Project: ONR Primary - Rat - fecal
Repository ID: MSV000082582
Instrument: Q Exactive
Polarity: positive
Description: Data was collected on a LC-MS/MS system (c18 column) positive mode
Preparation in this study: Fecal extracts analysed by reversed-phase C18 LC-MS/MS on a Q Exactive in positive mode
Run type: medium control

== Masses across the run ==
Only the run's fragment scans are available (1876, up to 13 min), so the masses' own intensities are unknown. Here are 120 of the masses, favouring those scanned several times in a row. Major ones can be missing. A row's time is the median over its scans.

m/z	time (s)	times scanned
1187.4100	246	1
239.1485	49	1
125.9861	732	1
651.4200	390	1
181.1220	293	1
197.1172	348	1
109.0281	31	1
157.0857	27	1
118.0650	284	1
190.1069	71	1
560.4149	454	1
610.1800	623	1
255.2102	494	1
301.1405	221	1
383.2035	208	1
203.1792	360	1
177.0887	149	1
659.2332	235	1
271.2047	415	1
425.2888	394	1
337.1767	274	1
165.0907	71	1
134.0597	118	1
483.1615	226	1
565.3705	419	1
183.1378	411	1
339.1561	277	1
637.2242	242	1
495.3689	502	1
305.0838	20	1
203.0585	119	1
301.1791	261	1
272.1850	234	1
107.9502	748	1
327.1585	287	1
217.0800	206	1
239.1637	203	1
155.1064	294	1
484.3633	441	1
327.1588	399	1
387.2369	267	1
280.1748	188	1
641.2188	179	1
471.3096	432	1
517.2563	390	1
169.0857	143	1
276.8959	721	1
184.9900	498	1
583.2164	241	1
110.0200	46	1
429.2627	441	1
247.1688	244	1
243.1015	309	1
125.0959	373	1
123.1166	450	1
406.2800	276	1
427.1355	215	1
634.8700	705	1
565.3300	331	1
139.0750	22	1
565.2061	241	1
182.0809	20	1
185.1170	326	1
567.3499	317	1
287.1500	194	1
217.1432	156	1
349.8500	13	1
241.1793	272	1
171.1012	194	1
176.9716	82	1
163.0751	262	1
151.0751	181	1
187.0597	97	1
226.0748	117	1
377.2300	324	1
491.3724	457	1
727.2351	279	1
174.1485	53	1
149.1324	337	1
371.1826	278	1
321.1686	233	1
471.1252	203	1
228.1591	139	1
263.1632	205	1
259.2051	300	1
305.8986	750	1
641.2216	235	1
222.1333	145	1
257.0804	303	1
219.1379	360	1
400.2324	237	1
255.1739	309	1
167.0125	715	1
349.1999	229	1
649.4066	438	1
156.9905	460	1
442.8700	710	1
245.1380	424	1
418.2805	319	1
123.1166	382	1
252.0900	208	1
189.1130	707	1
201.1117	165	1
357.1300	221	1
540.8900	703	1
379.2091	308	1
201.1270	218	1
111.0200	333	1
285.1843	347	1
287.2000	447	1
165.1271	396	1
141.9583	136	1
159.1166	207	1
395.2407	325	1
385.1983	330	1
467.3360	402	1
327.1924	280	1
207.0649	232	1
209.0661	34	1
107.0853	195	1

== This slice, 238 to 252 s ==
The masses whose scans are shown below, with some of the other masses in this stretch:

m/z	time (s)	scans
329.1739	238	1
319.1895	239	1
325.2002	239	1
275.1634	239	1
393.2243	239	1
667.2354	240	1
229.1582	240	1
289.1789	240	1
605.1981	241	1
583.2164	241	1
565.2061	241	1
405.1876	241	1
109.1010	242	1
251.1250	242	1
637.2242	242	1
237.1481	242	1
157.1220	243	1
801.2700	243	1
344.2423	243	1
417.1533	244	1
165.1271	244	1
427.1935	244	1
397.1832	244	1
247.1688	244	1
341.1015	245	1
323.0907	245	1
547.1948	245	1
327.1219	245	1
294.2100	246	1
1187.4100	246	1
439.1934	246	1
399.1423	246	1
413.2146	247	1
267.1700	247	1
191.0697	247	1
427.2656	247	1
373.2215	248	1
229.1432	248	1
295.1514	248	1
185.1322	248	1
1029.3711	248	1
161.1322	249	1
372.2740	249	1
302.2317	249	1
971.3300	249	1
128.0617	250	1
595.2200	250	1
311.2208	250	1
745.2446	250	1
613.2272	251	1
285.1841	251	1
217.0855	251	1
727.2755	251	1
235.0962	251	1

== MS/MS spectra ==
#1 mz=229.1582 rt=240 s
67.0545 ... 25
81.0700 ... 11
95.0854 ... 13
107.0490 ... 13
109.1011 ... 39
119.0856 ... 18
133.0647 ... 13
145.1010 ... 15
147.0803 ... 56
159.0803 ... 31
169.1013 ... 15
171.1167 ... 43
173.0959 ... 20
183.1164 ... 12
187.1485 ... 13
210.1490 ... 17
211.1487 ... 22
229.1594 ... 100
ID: Composition C16H21O+; not identified further. Possibly formed in the source.

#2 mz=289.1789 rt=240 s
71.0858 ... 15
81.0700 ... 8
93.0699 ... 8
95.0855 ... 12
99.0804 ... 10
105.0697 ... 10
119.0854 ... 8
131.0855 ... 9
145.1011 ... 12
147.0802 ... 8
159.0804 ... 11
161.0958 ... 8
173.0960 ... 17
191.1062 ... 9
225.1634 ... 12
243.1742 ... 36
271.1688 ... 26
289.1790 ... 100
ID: Composition C18H25O3+; not identified further.

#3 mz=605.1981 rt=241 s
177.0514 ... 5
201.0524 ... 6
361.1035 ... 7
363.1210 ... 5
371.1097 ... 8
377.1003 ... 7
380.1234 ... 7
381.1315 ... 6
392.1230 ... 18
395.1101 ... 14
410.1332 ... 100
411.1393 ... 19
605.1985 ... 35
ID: C31H34NaO11+; most likely C31H34O11 as [M+Na]+. No structure assigned. Class: 2-arylbenzofuran flavonoids.
Ranked candidates for C31H34O11 [M+Na]+:
0.18 COc1cc(C(=O)C(CO)Oc2c(OC)cc(C3Oc4c(OC)cc(C=CCO)cc4C3CO)cc2OC)ccc1O (in silico)
0.82 something else

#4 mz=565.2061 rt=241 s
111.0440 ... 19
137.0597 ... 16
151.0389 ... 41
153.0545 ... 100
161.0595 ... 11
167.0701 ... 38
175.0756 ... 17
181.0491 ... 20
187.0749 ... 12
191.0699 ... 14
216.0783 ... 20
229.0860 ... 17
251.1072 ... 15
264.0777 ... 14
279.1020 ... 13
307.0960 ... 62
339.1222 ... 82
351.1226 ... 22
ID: Tentative composition C31H33O10+.

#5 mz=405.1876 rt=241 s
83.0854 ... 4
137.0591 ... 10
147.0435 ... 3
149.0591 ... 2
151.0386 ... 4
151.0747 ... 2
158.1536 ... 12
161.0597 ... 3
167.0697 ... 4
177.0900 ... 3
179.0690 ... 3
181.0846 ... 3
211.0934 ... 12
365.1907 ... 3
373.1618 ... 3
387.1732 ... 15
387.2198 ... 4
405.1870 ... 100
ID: Tentative composition C20H30NaO7+.

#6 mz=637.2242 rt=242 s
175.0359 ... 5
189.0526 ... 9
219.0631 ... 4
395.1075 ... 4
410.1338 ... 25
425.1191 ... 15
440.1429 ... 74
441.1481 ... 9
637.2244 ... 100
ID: C32H38NaO12+; most likely C32H38O12 as [M+Na]+. No structure assigned. Class: Furanoid lignans.
Ranked candidates for C32H38O12 [M+Na]+:
0.43 buddlenol C, COc1cc(C(O)C(CO)Oc2c(OC)cc(C3OCC4C(c5cc(OC)c(O)c(OC)c5)OCC34)cc2OC)ccc1O
0.11 COc1cc(C(O)C(OC)Oc2c(OC)cc(C3OCC4C(c5cc(OC)c(O)c(OC)c5)OCC34)cc2OC)ccc1O
0.07 COc1cc(C2OCC3C(c4cc(OC)c(OC(CO)C(O)c5cccc(O)c5OC)c(OC)c4)OCC23)cc(OC)c1O
0.07 COc1ccc(C(O)C(CO)Oc2c(OC)cc(C3OCC4C(c5cc(OC)c(O)c(OC)c5)OCC34)cc2OC)cc1O
0.03 COc1cc(C(O)C(CO)Oc2c(OC)cc(C3OC(c4cc(OC)c(O)c(OC)c4)C4COCC34)cc2OC)ccc1O
0.29 something else

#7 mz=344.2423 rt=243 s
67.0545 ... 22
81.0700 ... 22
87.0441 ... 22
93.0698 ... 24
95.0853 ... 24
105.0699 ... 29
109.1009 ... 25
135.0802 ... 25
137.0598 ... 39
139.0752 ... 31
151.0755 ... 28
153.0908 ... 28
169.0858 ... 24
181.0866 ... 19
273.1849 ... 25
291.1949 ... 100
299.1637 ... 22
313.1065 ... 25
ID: C18H34NO5+; most likely C18H30O5 as [M+NH4]+. No structure assigned.

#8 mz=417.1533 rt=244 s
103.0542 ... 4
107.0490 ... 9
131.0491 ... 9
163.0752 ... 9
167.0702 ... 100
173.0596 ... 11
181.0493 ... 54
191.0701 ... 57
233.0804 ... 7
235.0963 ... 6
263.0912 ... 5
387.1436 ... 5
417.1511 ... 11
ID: Composition C22H25O8+; not identified further. Class: Furanoid lignans.

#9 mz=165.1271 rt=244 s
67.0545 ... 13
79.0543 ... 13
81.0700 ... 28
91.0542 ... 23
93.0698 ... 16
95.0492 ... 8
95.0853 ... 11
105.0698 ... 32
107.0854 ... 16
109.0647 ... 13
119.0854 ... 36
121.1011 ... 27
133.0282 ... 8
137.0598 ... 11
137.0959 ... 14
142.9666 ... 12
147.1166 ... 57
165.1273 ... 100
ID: Composition C11H17O+; not identified further. Class: Organooxygen compounds.

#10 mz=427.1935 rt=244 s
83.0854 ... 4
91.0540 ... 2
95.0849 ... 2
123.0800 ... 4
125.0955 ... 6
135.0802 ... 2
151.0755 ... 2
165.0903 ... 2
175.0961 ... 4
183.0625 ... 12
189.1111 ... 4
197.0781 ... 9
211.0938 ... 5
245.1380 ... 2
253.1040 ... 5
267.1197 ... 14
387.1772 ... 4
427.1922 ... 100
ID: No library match. No confident formula. Fragments with one fitting formula: 135.0802 C9H11O+, 125.0955 C8H13O+, 123.0800 C8H11O+, 91.0540 C7H7+, 83.0854 C6H11+.

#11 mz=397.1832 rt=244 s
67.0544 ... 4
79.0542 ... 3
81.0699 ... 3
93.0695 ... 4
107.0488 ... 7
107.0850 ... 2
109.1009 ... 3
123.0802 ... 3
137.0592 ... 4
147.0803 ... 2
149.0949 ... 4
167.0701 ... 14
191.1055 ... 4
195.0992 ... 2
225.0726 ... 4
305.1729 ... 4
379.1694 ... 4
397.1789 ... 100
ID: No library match. Tentative formulas, best first: C18H30NaO8+ 0.29. Fragments with one fitting formula: 109.1009 C8H13+, 107.0488 C7H7O+, 93.0695 C7H9+, 79.0542 C6H7+, 67.0544 C5H7+.

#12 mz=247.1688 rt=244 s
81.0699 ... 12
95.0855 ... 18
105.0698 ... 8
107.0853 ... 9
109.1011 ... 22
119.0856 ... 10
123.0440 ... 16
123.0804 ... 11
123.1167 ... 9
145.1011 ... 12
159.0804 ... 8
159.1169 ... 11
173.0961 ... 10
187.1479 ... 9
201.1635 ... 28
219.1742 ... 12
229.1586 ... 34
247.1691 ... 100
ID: Composition C16H23O2+; not identified further.

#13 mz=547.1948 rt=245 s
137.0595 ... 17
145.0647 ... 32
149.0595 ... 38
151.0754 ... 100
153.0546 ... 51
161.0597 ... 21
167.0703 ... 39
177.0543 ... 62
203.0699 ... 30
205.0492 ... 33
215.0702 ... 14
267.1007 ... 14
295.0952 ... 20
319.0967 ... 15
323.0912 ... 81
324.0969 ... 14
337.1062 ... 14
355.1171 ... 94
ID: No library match. Tentative formulas, best first: C31H31O9+ 0.77; C23H35N2O11S+ 0.16. If right, neutral C31H30O9, [M+H]+. Fragments with one fitting formula: 167.0703 C9H11O3+, 153.0546 C8H9O3+, 151.0754 C9H11O2+.

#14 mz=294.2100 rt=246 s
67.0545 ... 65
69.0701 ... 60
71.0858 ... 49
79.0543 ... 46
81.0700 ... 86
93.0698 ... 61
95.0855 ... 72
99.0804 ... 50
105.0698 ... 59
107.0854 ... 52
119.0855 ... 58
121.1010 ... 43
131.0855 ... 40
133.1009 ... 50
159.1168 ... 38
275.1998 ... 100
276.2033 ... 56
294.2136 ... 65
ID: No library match. No confident formula. Fragments with one fitting formula: 93.0698 C7H9+, 81.0700 C6H9+, 71.0858 C5H11+, 69.0701 C5H9+, 67.0545 C5H7+.

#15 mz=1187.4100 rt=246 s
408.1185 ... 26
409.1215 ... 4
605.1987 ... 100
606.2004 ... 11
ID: Elutes with scan 3, and together they fit one molecule, C31H34O11, as [M+Na]+ there and [2M+Na]+ here. So this ion is probably C62H68NaO22+.

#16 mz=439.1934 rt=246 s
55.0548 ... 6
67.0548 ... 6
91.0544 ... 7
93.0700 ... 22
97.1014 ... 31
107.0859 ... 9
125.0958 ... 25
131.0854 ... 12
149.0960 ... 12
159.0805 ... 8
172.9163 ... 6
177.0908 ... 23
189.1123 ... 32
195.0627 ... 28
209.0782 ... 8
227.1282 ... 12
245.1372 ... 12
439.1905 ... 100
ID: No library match. Tentative formulas, best first: C20H32NaO9+ 0.23. Fragments with one fitting formula: 149.0960 C10H13O+, 131.0854 C10H11+, 125.0958 C8H13O+, 97.1014 C7H13+, 93.0700 C7H9+.

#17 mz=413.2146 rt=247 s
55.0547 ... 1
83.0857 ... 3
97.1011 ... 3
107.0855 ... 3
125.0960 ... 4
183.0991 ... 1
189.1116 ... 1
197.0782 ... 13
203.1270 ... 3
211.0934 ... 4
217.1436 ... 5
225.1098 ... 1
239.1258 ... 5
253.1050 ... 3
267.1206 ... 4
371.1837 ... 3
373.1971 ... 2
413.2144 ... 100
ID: C19H34NaO8+; most likely C19H34O8 as [M+Na]+. No structure assigned.

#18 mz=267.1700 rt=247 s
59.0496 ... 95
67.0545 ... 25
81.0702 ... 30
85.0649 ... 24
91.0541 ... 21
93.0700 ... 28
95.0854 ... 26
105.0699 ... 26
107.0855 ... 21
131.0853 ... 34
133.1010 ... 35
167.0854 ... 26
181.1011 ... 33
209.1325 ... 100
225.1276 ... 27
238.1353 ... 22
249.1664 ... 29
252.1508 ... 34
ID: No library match. No confident formula. Fragments with one fitting formula: 133.1010 C10H13+, 131.0853 C10H11+, 93.0700 C7H9+, 81.0702 C6H9+, 59.0496 C3H7O+.

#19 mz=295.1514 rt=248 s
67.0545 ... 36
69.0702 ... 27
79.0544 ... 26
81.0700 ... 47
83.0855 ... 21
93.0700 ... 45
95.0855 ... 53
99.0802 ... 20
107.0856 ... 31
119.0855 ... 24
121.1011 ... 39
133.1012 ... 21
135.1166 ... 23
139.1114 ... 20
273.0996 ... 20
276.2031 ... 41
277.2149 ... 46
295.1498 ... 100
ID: Tentative composition C14H24NaO5+.

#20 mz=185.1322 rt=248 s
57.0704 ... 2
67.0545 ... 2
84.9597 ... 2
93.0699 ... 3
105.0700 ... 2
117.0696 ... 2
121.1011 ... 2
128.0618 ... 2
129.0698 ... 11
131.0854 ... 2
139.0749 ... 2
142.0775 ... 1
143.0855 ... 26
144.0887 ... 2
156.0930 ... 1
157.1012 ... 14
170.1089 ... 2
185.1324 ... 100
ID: Composition C14H17+; not identified further.

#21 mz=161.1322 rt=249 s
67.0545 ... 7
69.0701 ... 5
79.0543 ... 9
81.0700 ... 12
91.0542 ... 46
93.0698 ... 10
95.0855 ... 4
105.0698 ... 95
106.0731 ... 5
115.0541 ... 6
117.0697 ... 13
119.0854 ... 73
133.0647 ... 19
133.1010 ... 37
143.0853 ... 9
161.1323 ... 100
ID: Composition C12H17+; not identified further.

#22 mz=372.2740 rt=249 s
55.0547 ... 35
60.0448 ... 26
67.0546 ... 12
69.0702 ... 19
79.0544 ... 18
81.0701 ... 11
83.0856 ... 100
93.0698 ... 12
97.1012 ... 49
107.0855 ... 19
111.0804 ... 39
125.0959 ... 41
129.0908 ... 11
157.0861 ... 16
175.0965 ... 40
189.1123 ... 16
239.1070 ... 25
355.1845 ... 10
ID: Tentative composition C20H38NO5+.

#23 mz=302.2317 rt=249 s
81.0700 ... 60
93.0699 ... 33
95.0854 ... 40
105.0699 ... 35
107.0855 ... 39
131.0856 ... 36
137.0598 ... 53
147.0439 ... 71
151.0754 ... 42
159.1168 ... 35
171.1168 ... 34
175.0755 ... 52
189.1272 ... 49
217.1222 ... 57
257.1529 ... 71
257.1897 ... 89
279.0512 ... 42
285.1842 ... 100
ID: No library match. No confident formula. Fragments with one fitting formula: 95.0854 C7H11+, 93.0699 C7H9+, 81.0700 C6H9+.

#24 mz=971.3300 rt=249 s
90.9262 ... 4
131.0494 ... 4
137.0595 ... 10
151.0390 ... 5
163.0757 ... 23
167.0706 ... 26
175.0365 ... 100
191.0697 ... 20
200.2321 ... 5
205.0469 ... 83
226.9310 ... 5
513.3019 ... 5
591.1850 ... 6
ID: C49H56NaO19+; most likely C49H56O19 as [M+Na]+. No structure assigned. Class: Furanoid lignans.
Ranked candidates for C49H56O19 [M+Na]+:
0.17 COc1cc(C(O)C(CO)Oc2ccc(C(O)C(CO)Oc3c(OC)cc(C4OCC(C(O)c5cc(OC)c(O)c(OC)c5)C4COC(=O)c4ccc(O)cc4)cc3OC)cc2OC)ccc1O (in silico)
0.83 something else

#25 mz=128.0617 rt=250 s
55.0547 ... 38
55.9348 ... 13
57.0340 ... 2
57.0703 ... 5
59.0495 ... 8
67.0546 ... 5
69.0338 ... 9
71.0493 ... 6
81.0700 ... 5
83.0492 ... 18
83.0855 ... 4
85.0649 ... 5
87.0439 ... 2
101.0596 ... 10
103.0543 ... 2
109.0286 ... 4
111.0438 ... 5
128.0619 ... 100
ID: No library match. No confident formula. Fragments with one fitting formula: 67.0546 C5H7+.

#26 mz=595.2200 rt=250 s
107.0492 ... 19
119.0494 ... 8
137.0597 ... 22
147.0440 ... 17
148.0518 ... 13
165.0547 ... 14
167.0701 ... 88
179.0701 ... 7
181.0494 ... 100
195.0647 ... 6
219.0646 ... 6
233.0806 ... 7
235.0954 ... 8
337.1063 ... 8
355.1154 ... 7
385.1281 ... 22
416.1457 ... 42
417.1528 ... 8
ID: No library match. No confident formula. Fragments with one fitting formula: 137.0597 C8H9O2+, 107.0492 C7H7O+.

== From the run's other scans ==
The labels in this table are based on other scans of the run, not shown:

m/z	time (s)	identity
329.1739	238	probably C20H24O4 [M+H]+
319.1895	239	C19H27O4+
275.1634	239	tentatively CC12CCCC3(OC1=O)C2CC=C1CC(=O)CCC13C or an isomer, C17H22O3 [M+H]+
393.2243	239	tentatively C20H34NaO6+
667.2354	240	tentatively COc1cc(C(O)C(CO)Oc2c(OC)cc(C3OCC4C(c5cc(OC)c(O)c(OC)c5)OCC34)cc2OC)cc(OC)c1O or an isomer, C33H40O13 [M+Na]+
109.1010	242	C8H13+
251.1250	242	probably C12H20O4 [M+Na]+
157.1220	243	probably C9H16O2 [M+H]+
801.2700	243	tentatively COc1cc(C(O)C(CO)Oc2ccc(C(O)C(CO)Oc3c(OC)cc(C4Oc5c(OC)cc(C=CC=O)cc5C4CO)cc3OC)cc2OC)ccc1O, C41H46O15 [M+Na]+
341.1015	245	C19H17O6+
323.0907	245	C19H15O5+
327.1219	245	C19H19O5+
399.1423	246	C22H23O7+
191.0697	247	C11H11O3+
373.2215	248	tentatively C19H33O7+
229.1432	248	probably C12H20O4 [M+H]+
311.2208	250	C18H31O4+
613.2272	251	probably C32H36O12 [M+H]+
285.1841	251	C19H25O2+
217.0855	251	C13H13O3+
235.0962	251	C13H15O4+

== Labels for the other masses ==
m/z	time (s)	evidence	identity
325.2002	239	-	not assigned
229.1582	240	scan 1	C16H21O+
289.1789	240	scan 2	C18H25O3+
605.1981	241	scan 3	probably C31H34O11 [M+Na]+
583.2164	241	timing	probably [M+H]+ of the molecule that gives 605.1981 (C31H34O11)
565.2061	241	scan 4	tentatively C31H33O10+
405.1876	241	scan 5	tentatively C20H30NaO7+
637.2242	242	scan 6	probably C32H38O12 [M+Na]+
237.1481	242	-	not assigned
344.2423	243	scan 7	probably C18H30O5 [M+NH4]+
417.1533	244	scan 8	C22H25O8+
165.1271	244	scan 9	C11H17O+
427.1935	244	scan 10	not assigned
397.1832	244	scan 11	not assigned
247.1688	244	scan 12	C16H23O2+
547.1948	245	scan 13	not assigned
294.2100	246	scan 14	not assigned
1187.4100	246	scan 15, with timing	probably [2M+Na]+ of the molecule that gives 605.1981 (C31H34O11)
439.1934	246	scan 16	not assigned
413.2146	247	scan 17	probably C19H34O8 [M+Na]+
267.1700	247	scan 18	not assigned
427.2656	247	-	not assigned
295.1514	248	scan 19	tentatively C14H24NaO5+
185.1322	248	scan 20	C14H17+
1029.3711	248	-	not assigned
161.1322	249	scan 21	C12H17+
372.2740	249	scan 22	tentatively C20H38NO5+
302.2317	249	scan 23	not assigned
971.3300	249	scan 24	probably C49H56O19 [M+Na]+
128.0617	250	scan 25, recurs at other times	not assigned (perhaps background, or a peak's tail)
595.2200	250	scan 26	not assigned
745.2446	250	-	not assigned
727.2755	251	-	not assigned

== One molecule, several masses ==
- At 241 s, 3 masses probably come from one molecule, C31H34O11: 605.1981 [M+Na]+, 583.2164 [M+H]+ and 1187.4100 [2M+Na]+.